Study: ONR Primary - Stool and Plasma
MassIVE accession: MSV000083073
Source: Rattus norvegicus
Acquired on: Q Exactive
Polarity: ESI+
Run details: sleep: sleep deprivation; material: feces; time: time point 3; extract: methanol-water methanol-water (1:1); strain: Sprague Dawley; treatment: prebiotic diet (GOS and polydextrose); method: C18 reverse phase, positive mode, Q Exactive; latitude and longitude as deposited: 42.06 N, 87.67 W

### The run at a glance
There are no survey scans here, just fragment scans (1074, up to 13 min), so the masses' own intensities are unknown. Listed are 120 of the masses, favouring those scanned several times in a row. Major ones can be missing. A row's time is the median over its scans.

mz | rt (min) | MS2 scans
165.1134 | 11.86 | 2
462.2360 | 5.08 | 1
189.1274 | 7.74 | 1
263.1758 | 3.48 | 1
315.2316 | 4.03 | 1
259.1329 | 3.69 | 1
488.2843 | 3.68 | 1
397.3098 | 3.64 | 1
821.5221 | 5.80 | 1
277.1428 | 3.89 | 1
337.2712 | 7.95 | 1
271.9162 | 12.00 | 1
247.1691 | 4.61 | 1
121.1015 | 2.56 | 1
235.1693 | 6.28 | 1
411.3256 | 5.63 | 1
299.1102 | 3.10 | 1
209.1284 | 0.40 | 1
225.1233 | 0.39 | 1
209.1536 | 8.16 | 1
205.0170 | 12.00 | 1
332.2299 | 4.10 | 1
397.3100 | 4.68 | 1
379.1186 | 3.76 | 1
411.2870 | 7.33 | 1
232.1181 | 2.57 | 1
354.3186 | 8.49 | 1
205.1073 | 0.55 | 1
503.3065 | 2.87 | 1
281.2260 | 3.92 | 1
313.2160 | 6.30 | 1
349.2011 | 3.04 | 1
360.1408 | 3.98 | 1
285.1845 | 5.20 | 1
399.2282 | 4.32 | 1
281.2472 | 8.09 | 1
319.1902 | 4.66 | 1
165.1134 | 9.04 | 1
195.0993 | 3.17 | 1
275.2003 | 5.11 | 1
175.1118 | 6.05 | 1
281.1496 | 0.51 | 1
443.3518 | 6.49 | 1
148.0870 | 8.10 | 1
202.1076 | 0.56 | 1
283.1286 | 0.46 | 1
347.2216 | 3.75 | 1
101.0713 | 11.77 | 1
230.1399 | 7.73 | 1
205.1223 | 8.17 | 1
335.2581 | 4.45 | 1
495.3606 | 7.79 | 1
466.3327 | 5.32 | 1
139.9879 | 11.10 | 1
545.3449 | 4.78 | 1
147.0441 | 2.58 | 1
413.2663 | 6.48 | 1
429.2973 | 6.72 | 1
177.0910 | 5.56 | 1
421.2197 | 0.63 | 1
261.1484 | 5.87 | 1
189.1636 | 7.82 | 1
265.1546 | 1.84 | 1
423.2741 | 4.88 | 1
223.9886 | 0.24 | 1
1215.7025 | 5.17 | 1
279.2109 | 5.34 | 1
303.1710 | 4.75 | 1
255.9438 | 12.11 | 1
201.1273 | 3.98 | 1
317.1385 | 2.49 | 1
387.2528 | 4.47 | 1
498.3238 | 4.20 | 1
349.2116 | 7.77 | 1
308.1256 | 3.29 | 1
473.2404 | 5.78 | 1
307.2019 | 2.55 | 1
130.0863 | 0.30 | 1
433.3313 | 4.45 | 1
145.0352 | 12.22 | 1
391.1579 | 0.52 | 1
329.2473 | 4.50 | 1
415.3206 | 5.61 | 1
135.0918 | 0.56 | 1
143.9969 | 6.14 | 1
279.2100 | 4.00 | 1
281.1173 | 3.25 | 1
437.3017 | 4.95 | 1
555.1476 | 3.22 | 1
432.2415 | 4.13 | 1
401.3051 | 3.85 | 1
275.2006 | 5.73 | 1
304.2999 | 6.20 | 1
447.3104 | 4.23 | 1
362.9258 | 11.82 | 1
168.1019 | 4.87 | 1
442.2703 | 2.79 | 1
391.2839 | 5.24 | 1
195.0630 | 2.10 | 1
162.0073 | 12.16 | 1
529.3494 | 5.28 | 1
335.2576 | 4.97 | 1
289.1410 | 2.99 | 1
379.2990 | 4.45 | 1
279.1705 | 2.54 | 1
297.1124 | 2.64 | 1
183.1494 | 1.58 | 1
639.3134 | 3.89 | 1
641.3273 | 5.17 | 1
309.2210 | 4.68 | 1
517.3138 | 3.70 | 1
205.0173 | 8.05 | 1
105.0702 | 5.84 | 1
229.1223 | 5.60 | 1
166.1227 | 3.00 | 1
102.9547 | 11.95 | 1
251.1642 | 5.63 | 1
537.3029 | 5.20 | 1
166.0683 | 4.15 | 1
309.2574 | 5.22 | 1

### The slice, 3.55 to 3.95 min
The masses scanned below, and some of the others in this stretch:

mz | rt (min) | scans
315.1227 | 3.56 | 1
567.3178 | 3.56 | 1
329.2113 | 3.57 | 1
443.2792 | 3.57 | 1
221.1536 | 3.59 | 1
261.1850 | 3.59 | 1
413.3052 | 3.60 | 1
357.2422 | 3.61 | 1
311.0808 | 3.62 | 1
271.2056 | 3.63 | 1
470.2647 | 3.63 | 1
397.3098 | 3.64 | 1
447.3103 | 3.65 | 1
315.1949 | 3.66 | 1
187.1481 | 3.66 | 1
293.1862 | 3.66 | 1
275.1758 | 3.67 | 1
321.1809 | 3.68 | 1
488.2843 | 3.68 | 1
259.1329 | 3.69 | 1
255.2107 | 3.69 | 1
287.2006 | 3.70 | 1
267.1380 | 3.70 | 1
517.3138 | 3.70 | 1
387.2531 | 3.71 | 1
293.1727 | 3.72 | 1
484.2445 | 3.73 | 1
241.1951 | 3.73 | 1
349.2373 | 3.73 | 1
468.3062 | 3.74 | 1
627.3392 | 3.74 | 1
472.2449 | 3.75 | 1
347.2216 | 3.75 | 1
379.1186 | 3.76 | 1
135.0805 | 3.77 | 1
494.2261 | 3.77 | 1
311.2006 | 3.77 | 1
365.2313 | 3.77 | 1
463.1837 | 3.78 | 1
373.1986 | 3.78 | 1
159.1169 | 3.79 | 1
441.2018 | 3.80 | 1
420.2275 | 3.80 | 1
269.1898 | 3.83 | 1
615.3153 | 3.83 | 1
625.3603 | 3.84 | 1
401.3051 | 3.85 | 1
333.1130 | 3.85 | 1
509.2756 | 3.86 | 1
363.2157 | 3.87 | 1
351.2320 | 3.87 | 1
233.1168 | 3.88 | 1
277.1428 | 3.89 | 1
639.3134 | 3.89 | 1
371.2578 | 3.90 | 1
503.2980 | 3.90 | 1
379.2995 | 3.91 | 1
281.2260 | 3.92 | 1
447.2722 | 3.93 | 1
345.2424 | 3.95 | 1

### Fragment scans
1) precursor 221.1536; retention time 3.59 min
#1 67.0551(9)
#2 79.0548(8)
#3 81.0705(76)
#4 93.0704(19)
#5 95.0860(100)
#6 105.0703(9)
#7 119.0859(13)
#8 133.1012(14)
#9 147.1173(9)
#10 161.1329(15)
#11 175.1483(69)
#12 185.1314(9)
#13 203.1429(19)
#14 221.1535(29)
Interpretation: The ion is C14H21O2+.
Ranked candidates: 1-oxacyclopentadeca-7,10,13-trien-2-one, O=C1CCCCC=CCC=CCC=CCO1 as [M+H]+ (6%); 1a,1b-dihomo-jasmonic acid, CCC=CCC1C(=O)CCC1CCCC(=O)O as [M+H-H2O]+ (6%); C=C1CCC=C(C)CCC2CC(=O)OCC12 as [M+H]+ (3%); not listed (85%)
Peak assignments: 221.1535: C14H21O2+ precursor; 203.1429: C14H19O+ (loss of H2O); 175.1483: C13H19+ (loss of CH2O2); 161.1329: C12H17+ (loss of C2H4O2); 147.1173: C11H15+ (loss of C3H6O2); 133.1012: C10H13+ (loss of C4H8O2); 119.0859: C9H11+; 105.0703: C8H9+; 95.0860: C7H11+; 93.0704: C7H9+; 81.0705: C6H9+; 79.0548: C6H7+; 67.0551: C5H7+

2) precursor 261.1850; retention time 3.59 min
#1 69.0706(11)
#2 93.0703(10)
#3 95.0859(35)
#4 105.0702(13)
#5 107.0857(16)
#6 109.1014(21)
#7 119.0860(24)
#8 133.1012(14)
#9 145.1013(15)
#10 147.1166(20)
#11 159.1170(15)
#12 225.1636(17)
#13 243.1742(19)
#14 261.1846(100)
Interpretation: The ion is C17H25O2+.
Peak assignments: 261.1846: C17H25O2+ precursor; 243.1742: C17H23O+ (loss of H2O); 225.1636: C17H21+ (loss of 2 H2O); 159.1170: C12H15+; 147.1166: C11H15+; 145.1013: C11H13+; 133.1012: C10H13+; 119.0860: C9H11+; 109.1014: C8H13+; 107.0857: C8H11+; 105.0702: C8H9+; 95.0859: C7H11+; 93.0703: C7H9+; 69.0706: C5H9+

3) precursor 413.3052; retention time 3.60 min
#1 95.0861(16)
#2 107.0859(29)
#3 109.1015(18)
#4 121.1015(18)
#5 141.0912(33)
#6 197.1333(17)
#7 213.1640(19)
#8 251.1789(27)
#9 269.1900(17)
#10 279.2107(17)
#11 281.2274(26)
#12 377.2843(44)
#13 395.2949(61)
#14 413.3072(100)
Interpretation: The ion is C27H41O3+. Class: Steroids and steroid derivatives.
Peak assignments: 413.3072: C27H41O3+ precursor; 395.2949: C27H39O2+ (loss of H2O); 377.2843: C27H37O+ (loss of 2 H2O); 281.2274: C21H29+; 279.2107: C21H27+; 269.1900: C19H25O+; 251.1789: C19H23+; 213.1640: C16H21+; 197.1333: C15H17+; 141.0912: C8H13O2+; 121.1015: C9H13+; 109.1015: C8H13+; 107.0859: C8H11+; 95.0861: C7H11+

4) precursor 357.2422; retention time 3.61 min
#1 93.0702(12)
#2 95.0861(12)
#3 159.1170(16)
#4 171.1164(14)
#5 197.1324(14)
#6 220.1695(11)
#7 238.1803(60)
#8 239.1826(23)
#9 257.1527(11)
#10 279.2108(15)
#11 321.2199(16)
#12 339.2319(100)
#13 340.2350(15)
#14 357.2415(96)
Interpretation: The ion is C23H33O3+. Class: Steroids and steroid derivatives.
Ranked candidates: CC(CC(=O)O)C1CCC2C3C(=O)CC4CC(O)CCC4(C)C3CC(O)C12C as [M+H-2H2O]+ (16%); Digitoxigenin, CC12CCC(O)CC1CCC1C2CCC2(C)C(C3=CC(=O)OC3)CCC12O as [M+H-H2O]+ (5%); CC12CCC(O)CC1=CCC1C2CCC2(C)C1C1CC1C21CCC(=O)O1 as [M+H]+ (4%); not listed (75%)
Peak assignments: 357.2415: C23H33O3+ precursor; 339.2319: C23H31O2+ (loss of H2O); 279.2108: C21H27+ (loss of C2H6O3); 197.1324: C15H17+; 171.1164: C13H15+; 159.1170: C12H15+; 95.0861: C7H11+; 93.0702: C7H9+

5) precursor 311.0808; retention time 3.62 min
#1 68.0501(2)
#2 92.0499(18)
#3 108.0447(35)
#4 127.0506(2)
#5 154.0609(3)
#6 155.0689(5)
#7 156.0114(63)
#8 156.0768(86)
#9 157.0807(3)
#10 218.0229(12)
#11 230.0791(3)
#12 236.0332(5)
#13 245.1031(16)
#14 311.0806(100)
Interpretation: Level 2: Sulfadimethoxine | C12H14N4O4S | [M+H]+ | c1cc(S(=O)(=O)Nc2cc(OC)nc(OC)n2)ccc1N The isomer Sulfadoxine (COc1ncnc(NS(=O)(=O)c2ccc(N)cc2)c1OC) fits about as well.
Peak assignments: 311.0806: C12H15N4O4S+ precursor; 245.1031: C12H13N4O2+ (loss of H2O2S); 218.0229: C6H8N3O4S+ (loss of C6H7N); 156.0768: C6H10N3O2+; 156.0114: C6H6NO2S+; 154.0609: C6H8N3O2+; 127.0506: C5H7N2O2+; 108.0447: C6H6NO+; 92.0499: C6H6N+

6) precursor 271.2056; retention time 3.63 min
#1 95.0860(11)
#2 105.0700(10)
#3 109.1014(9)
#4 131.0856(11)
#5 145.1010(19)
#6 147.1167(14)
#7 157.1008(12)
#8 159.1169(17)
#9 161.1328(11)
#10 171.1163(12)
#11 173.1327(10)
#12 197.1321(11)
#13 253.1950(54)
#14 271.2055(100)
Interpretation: The ion is C19H27O+.
Peak assignments: 271.2055: C19H27O+ precursor; 253.1950: C19H25+ (loss of H2O); 197.1321: C15H17+ (loss of C4H10O); 173.1327: C13H17+ (loss of C6H10O); 171.1163: C13H15+; 161.1328: C12H17+; 159.1169: C12H15+; 157.1008: C12H13+; 147.1167: C11H15+; 145.1010: C11H13+; 131.0856: C10H11+; 109.1014: C8H13+; 105.0700: C8H9+; 95.0860: C7H11+

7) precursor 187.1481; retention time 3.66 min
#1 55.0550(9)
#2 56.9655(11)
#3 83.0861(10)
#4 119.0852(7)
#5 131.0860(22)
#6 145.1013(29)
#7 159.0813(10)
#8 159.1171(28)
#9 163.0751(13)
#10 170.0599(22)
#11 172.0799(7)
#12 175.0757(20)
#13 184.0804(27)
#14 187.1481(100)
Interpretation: The ion is C14H19+.
Peak assignments: 187.1481: C14H19+ precursor; 159.1171: C12H15+ (loss of C2H4); 145.1013: C11H13+ (loss of C3H6); 131.0860: C10H11+ (loss of C4H8); 119.0852: C9H11+ (loss of C5H8); 83.0861: C6H11+; 55.0550: C4H7+

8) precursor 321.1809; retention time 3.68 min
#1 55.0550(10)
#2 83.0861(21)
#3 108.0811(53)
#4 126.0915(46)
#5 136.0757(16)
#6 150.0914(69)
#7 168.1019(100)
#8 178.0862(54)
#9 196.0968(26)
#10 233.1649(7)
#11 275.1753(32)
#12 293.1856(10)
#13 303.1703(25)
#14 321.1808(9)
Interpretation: Ion C17H25N2O4+, likely [M+H]+ of C17H24N2O4; structure open.
Peak assignments: 321.1808: C17H25N2O4+ precursor; 303.1703: C17H23N2O3+ (loss of H2O); 293.1856: C16H25N2O3+ (loss of CO); 275.1753: C16H23N2O2+ (loss of CH2O2); 233.1649: C14H21N2O+ (loss of C3H4O3); 196.0968: C10H14NO3+; 178.0862: C10H12NO2+; 168.1019: C9H14NO2+; 150.0914: C9H12NO+; 136.0757: C8H10NO+; 126.0915: C7H12NO+; 108.0811: C7H10N+; 83.0861: C6H11+; 55.0550: C4H7+

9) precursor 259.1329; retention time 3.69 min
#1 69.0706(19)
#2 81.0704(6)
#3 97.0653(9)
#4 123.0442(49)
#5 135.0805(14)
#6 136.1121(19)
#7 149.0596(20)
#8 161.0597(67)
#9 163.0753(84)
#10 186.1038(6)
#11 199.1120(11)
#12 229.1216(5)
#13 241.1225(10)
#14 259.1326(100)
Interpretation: The ion is C16H19O3+.
Peak assignments: 259.1326: C16H19O3+ precursor; 241.1225: C16H17O2+ (loss of H2O); 199.1120: C14H15O+ (loss of C2H4O2); 163.0753: C10H11O2+ (loss of C6H8O); 161.0597: C10H9O2+ (loss of C6H10O); 149.0596: C9H9O2+; 135.0805: C9H11O+; 123.0442: C7H7O2+; 97.0653: C6H9O+; 81.0704: C6H9+; 69.0706: C5H9+

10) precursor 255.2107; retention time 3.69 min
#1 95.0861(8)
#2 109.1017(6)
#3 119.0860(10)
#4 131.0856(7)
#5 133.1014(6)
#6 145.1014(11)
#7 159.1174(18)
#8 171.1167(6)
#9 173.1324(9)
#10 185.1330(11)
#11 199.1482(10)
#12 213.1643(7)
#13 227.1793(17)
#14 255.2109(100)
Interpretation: The ion is C19H27+.
Peak assignments: 255.2109: C19H27+ precursor; 227.1793: C17H23+ (loss of C2H4); 213.1643: C16H21+ (loss of C3H6); 199.1482: C15H19+ (loss of C4H8); 185.1330: C14H17+ (loss of C5H10); 173.1324: C13H17+ (loss of C6H10); 171.1167: C13H15+ (loss of C6H12); 159.1174: C12H15+ (loss of C7H12); 145.1014: C11H13+; 133.1014: C10H13+; 131.0856: C10H11+; 119.0860: C9H11+; 109.1017: C8H13+; 95.0861: C7H11+

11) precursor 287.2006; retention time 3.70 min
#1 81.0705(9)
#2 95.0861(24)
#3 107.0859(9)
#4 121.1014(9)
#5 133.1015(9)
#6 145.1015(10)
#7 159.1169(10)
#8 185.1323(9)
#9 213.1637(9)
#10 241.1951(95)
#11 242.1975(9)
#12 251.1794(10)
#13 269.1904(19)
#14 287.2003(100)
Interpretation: The ion is C19H27O2+.
Peak assignments: 287.2003: C19H27O2+ precursor; 269.1904: C19H25O+ (loss of H2O); 251.1794: C19H23+ (loss of 2 H2O); 241.1951: C18H25+ (loss of CH2O2); 213.1637: C16H21+ (loss of C3H6O2); 185.1323: C14H17+; 159.1169: C12H15+; 145.1015: C11H13+; 133.1015: C10H13+; 121.1014: C9H13+; 107.0859: C8H11+; 95.0861: C7H11+; 81.0705: C6H9+

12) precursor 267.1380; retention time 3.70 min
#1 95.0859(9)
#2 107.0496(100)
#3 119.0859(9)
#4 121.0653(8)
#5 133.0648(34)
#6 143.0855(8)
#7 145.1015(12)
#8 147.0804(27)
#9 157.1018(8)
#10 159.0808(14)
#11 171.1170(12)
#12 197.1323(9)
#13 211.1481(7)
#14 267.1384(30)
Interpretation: The ion is C18H19O2+.
Peak assignments: 267.1384: C18H19O2+ precursor; 211.1481: C16H19+ (loss of C2O2); 197.1323: C15H17+ (loss of C3H2O2); 171.1170: C13H15+ (loss of C5H4O2); 159.0808: C11H11O+; 157.1018: C12H13+; 147.0804: C10H11O+; 145.1015: C11H13+; 143.0855: C11H11+; 133.0648: C9H9O+; 121.0653: C8H9O+; 119.0859: C9H11+; 107.0496: C7H7O+; 95.0859: C7H11+

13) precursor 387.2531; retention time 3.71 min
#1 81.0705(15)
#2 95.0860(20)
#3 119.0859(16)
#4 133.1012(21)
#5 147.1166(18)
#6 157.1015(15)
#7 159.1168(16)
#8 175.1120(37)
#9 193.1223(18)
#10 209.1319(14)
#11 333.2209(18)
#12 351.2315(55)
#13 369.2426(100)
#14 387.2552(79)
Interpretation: Ion C24H35O4+, likely [M+H]+ of C24H34O4; structure open.
Peak assignments: 387.2552: C24H35O4+ precursor; 369.2426: C24H33O3+ (loss of H2O); 351.2315: C24H31O2+ (loss of 2 H2O); 333.2209: C24H29O+ (loss of 3 H2O); 209.1319: C16H17+; 193.1223: C12H17O2+; 175.1120: C12H15O+; 159.1168: C12H15+; 157.1015: C12H13+; 147.1166: C11H15+; 133.1012: C10H13+; 119.0859: C9H11+; 95.0860: C7H11+; 81.0705: C6H9+

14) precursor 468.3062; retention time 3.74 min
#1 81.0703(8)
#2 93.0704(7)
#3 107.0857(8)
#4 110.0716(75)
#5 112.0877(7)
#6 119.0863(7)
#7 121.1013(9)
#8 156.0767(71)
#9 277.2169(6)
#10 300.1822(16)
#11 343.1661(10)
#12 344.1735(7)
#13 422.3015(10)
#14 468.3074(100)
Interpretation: Ion C24H42N3O6+, likely [M+H]+ of C24H41N3O6; structure open.
Peak assignments: 468.3074: C24H42N3O6+ precursor; 422.3015: C23H40N3O4+ (loss of CH2O2); 277.2169: C18H29O2+; 156.0767: C6H10N3O2+; 121.1013: C9H13+; 119.0863: C9H11+; 112.0877: C5H10N3+; 110.0716: C5H8N3+; 107.0857: C8H11+; 93.0704: C7H9+; 81.0703: C6H9+

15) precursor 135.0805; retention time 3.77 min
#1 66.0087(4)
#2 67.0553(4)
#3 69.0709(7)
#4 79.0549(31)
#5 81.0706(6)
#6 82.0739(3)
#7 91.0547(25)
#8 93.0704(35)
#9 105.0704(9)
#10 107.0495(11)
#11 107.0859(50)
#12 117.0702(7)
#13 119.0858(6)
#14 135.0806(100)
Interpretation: The ion is C9H11O+.
Peak assignments: 135.0806: C9H11O+ precursor; 117.0702: C9H9+ (loss of H2O); 107.0859: C8H11+ (loss of CO); 107.0495: C7H7O+ (loss of C2H4); 105.0704: C8H9+ (loss of CH2O); 93.0704: C7H9+ (loss of C2H2O); 91.0547: C7H7+ (loss of C2H4O); 81.0706: C6H9+ (loss of C3H2O); 79.0549: C6H7+ (loss of C3H4O); 69.0709: C5H9+ (loss of C4H2O); 67.0553: C5H7+ (loss of C4H4O)

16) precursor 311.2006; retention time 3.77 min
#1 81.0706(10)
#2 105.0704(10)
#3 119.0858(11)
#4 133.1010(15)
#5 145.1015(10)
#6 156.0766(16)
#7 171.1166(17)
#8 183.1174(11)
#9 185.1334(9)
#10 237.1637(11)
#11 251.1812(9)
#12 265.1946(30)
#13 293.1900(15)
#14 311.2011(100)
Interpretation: The ion is C21H27O2+.
Peak assignments: 311.2011: C21H27O2+ precursor; 293.1900: C21H25O+ (loss of H2O); 265.1946: C20H25+ (loss of CH2O2); 237.1637: C18H21+ (loss of C3H6O2); 185.1334: C14H17+; 183.1174: C14H15+; 171.1166: C13H15+; 145.1015: C11H13+; 133.1010: C10H13+; 119.0858: C9H11+; 105.0704: C8H9+; 81.0706: C6H9+

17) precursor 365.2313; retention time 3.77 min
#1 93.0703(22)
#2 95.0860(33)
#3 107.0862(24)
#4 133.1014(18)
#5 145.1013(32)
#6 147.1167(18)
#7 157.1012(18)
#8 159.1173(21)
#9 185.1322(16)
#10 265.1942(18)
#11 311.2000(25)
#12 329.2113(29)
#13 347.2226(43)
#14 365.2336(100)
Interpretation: Ion C21H33O5+, likely [M+H]+ of C21H32O5; structure open.
Ranked candidates for C21H32O5 [M+H]+: Tetrahydrocortisone, CC12CCC(O)CC1CCC1C2C(=O)CC2(C)C1CCC2(O)C(=O)CO (16%); 3a,11b,21-Trihydroxy-20-oxo-5b-pregnan-18-al, CC12CCC(O)CC1CCC1C2C(O)CC2(C=O)C(C(=O)CO)CCC12 (11%); Tetrahydroaldosterone, CC12CCC(O)CC1CCC1C2C2CC3(C(O)O2)C(C(=O)CO)CCC13 (4%); not listed (69%)
Peak assignments: 365.2336: C21H33O5+ precursor; 347.2226: C21H31O4+ (loss of H2O); 329.2113: C21H29O3+ (loss of 2 H2O); 311.2000: C21H27O2+ (loss of 3 H2O); 185.1322: C14H17+; 159.1173: C12H15+; 157.1012: C12H13+; 147.1167: C11H15+; 145.1013: C11H13+; 133.1014: C10H13+; 107.0862: C8H11+; 95.0860: C7H11+; 93.0703: C7H9+

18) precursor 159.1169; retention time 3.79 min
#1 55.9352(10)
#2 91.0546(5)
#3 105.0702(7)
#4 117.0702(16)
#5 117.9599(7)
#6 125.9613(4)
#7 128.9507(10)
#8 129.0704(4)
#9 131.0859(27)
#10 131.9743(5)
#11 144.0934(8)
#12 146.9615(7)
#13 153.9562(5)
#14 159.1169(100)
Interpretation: The ion is C12H15+.
Ranked candidates for C12H16O [M+H-H2O]+: 4,6-dimethyl-1,2,3,4-tetrahydronaphthalen-1-ol, Cc1ccc2c(c1)C(C)CCC2O (9%); 1,6-dimethyl-3,4-dihydro-2H-naphthalen-1-ol, Cc1ccc2c(c1)CCCC2(C)O (9%); 4,5-dimethyl-1,2,3,4-tetrahydronaphthalen-1-ol, Cc1cccc2c1C(C)CCC2O (5%); 2,2,5-trimethyl-1,3-dihydroinden-1-ol, Cc1ccc2c(c1)CC(C)(C)C2O (3%); not listed (74%)
Peak assignments: 159.1169: C12H15+ precursor; 144.0934: C11H12+•; 131.0859: C10H11+ (loss of C2H4); 129.0704: C10H9+ (loss of C2H6); 117.0702: C9H9+ (loss of C3H6); 105.0702: C8H9+ (loss of C4H6); 91.0546: C7H7+ (loss of C5H8)

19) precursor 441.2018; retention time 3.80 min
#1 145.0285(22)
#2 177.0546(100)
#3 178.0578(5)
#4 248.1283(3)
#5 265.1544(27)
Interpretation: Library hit: Diferuloyl putrescine; C24H28N2O6; [M+H]+; COc1cc(C=CC(=O)NCCCCNC(=O)C=Cc2ccc(O)c(OC)c2)ccc1O.
Peak assignments: 265.1544: C14H21N2O3+ from *NCCCCNC(=O)C=Cc1ccc(O)c(OC)c1; 248.1283: C14H18NO3+ from *CCCCNC(=O)C=Cc1ccc(O)c(OC)c1; 177.0546: C10H9O3+ feruloyl acylium; 145.0285: C9H5O2+

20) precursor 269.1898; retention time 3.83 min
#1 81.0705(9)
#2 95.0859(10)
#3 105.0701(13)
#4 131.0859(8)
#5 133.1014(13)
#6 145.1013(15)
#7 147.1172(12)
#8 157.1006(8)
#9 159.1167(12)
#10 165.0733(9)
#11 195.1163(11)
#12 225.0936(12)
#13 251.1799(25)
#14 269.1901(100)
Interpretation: The ion is C19H25O+.
Ranked candidates: CC12CCC3C(=CC=C4CC(O)CCC43C)C1CCC2=O as [M+H-H2O]+ (19%); CC12C=CCC=C1C=CC1C2CCC2(C)C(=O)CCC12 as [M+H]+ (8%); not listed (73%)
Peak assignments: 269.1901: C19H25O+ precursor; 251.1799: C19H23+ (loss of H2O); 195.1163: C15H15+ (loss of C4H10O); 159.1167: C12H15+; 157.1006: C12H13+; 147.1172: C11H15+; 145.1013: C11H13+; 133.1014: C10H13+; 131.0859: C10H11+; 105.0701: C8H9+; 95.0859: C7H11+; 81.0705: C6H9+

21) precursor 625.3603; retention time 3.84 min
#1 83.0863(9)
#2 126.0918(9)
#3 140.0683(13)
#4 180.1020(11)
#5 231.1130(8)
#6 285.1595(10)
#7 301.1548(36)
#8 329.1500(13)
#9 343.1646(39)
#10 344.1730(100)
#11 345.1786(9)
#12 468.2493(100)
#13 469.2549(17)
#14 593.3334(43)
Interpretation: Ion C34H49N4O7+, likely [M+H]+ of C34H48N4O7; structure open. Class: Tetrapyrroles and derivatives.
Peak assignments: 593.3334: C33H45N4O6+ (loss of CH4O); 468.2493: C26H34N3O5+; 344.1730: C19H24N2O4+•; 343.1646: C19H23N2O4+; 329.1500: C18H21N2O4+; 301.1548: C17H21N2O3+; 285.1595: C17H21N2O2+; 231.1130: C13H15N2O2+; 180.1020: C10H14NO2+; 126.0918: C7H12NO+; 83.0863: C6H11+

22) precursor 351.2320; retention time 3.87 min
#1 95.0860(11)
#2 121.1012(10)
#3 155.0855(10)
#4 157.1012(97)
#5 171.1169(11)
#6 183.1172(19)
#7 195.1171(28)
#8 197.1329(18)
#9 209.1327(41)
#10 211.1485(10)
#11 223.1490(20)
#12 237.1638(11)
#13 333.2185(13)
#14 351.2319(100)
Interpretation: The ion is C24H31O2+.
Peak assignments: 351.2319: C24H31O2+ precursor; 237.1638: C18H21+; 223.1490: C17H19+; 211.1485: C16H19+; 209.1327: C16H17+; 197.1329: C15H17+; 195.1171: C15H15+; 183.1172: C14H15+; 171.1169: C13H15+; 157.1012: C12H13+; 155.0855: C12H11+; 121.1012: C9H13+; 95.0860: C7H11+

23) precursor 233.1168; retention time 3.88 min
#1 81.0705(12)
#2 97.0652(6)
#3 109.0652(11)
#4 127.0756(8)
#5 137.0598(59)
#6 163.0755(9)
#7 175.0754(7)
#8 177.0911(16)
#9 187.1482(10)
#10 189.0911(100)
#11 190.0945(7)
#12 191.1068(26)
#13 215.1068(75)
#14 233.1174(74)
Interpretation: The ion is C14H17O3+.
Peak assignments: 233.1174: C14H17O3+ precursor; 215.1068: C14H15O2+ (loss of H2O); 191.1068: C12H15O2+ (loss of C2H2O); 189.0911: C12H13O2+ (loss of C2H4O); 177.0911: C11H13O2+ (loss of C3H4O); 175.0754: C11H11O2+ (loss of C3H6O); 163.0755: C10H11O2+ (loss of C4H6O); 137.0598: C8H9O2+ (loss of C6H8O); 127.0756: C7H11O2+; 109.0652: C7H9O+; 97.0652: C6H9O+; 81.0705: C6H9+

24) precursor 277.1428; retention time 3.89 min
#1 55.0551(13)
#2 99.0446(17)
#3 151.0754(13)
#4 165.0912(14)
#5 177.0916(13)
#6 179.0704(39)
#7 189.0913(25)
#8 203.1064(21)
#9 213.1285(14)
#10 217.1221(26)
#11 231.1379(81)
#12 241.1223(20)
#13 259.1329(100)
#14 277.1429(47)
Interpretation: The ion is C16H21O4+.
Ranked candidates: CC(=CCC1=C(C)C(=O)C(C)=C(C)C1=O)CCC(=O)O as [M+H]+ (10%); Cc1c(C)c(O)c(C=CC2(C)CCC(=O)O2)c(C)c1O as [M+H]+ (5%); Tocopheronic acid, CC1=C(C)C(=O)C(CCC(C)(O)CCC(=O)O)=C(C)C1=O as [M+H-H2O]+ (4%); not listed (81%)
Peak assignments: 277.1429: C16H21O4+ precursor; 259.1329: C16H19O3+ (loss of H2O); 241.1223: C16H17O2+ (loss of 2 H2O); 231.1379: C15H19O2+ (loss of CH2O2); 217.1221: C14H17O2+ (loss of C2H4O2); 213.1285: C15H17O+ (loss of CH2O2 + H2O); 203.1064: C13H15O2+ (loss of C3H6O2); 189.0913: C12H13O2+ (loss of C4H8O2); 179.0704: C10H11O3+ (loss of C6H10O); 177.0916: C11H13O2+; 165.0912: C10H13O2+; 151.0754: C9H11O2+; 99.0446: C5H7O2+; 55.0551: C4H7+

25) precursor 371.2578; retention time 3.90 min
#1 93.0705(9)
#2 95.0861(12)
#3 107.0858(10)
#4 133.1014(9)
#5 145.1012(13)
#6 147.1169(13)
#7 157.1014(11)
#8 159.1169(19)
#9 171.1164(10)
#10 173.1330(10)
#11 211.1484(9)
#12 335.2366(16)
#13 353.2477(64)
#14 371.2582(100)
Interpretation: The ion is C24H35O3+.
Peak assignments: 371.2582: C24H35O3+ precursor; 353.2477: C24H33O2+ (loss of H2O); 335.2366: C24H31O+ (loss of 2 H2O); 211.1484: C16H19+; 173.1330: C13H17+; 171.1164: C13H15+; 159.1169: C12H15+; 157.1014: C12H13+; 147.1169: C11H15+; 145.1012: C11H13+; 133.1014: C10H13+; 107.0858: C8H11+; 95.0861: C7H11+; 93.0705: C7H9+

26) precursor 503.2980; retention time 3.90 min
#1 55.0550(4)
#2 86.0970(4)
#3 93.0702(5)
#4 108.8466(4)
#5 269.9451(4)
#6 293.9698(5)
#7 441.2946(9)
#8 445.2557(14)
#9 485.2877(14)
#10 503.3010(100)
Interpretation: Precursor loses H2O to 485.2877. Low-mass fragments fit 93.0702 C7H9+, 86.0970 C5H12N+. Formula: undetermined. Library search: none.

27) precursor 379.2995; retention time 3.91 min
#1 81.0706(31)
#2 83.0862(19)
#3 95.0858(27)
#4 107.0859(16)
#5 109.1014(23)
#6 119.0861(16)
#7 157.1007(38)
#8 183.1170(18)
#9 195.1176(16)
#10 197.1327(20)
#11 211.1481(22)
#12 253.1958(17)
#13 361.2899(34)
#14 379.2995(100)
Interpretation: The ion is C27H39O+. Class: Steroids and steroid derivatives.
Peak assignments: 379.2995: C27H39O+ precursor; 361.2899: C27H37+ (loss of H2O); 253.1958: C19H25+; 211.1481: C16H19+; 197.1327: C15H17+; 195.1176: C15H15+; 183.1170: C14H15+; 157.1007: C12H13+; 119.0861: C9H11+; 109.1014: C8H13+; 107.0859: C8H11+; 95.0858: C7H11+; 83.0862: C6H11+; 81.0706: C6H9+

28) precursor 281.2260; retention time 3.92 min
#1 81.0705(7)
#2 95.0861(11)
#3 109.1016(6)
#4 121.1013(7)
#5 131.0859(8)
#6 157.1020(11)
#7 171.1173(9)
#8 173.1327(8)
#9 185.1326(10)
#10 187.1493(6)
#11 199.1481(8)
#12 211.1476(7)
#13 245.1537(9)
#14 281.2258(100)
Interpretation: Ion formula probably C21H29+.
Ranked candidates for C21H28 [M+H]+: C=C1CCC2C3CC=C4C=C(C)CCC4(C)C3=CCC12C (13%); not listed (87%)
Peak assignments: 281.2258: C21H29+ precursor; 211.1476: C16H19+ (loss of C5H10); 199.1481: C15H19+ (loss of C6H10); 187.1493: C14H19+ (loss of C7H10); 185.1326: C14H17+ (loss of C7H12); 173.1327: C13H17+; 171.1173: C13H15+; 157.1020: C12H13+; 131.0859: C10H11+; 121.1013: C9H13+; 109.1016: C8H13+; 95.0861: C7H11+; 81.0705: C6H9+

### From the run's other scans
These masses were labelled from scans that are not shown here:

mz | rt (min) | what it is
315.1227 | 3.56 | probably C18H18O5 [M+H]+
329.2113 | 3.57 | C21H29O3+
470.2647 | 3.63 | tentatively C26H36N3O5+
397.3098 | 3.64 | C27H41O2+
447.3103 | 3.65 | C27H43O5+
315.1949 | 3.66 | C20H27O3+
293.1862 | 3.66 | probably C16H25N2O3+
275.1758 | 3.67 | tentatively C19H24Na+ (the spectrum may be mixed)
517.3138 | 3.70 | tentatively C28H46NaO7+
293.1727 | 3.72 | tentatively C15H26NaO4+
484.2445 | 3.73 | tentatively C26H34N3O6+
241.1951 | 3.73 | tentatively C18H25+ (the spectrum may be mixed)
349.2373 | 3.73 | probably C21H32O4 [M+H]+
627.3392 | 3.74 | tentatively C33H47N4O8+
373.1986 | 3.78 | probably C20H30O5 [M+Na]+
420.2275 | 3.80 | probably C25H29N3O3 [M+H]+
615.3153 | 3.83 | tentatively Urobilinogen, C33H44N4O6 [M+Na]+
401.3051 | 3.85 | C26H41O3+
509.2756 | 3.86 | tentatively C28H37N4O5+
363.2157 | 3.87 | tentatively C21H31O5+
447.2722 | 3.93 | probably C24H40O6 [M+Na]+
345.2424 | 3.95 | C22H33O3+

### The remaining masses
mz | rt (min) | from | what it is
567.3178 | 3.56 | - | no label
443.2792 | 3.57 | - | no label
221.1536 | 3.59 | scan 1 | C14H21O2+
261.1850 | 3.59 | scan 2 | C17H25O2+
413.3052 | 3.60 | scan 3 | C27H41O3+
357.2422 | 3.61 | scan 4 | C23H33O3+
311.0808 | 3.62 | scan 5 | putatively Sulfadimethoxine or an isomer, C12H14N4O4S [M+H]+, often an added standard
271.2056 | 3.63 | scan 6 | C19H27O+, in a PEG-type series, so probably a contaminant
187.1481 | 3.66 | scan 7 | C14H19+
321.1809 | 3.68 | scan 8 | probably C17H24N2O4 [M+H]+
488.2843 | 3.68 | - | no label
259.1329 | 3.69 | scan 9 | C16H19O3+
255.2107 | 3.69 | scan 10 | C19H27+
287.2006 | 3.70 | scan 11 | C19H27O2+
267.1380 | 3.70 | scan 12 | C18H19O2+
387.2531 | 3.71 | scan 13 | probably C24H34O4 [M+H]+
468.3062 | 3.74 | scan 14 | probably C24H41N3O6 [M+H]+
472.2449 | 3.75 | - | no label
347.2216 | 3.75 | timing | probably [M+H-H2O]+ of the molecule that gives 365.2313 (C21H32O5)
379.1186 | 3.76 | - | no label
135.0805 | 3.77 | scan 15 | C9H11O+
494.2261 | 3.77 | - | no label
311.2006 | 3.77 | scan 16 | C21H27O2+
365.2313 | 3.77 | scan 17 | probably C21H32O5 [M+H]+
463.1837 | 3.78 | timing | probably [M+Na]+ of the molecule that gives 441.2018 (putatively Diferuloyl putrescine)
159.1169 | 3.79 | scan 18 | C12H15+
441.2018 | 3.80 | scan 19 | putatively Diferuloyl putrescine, C24H28N2O6 [M+H]+
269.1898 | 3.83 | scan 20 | C19H25O+
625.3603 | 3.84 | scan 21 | probably C34H48N4O7 [M+H]+
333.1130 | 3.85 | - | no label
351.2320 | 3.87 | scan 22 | C24H31O2+
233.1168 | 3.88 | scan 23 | C14H17O3+
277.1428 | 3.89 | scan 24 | C16H21O4+
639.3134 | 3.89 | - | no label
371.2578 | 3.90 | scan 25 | C24H35O3+
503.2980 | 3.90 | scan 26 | no label
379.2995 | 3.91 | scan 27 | C27H39O+
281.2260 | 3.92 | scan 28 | tentatively C21H29+

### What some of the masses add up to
- At 3.77 min, 2 masses probably come from one molecule, C21H32O5: 365.2313 [M+H]+ and 347.2216 [M+H-H2O]+.
- At 3.80 min, 2 masses probably come from one molecule, putatively Diferuloyl putrescine (C24H28N2O6): 441.2018 [M+H]+ and 463.1837 [M+Na]+.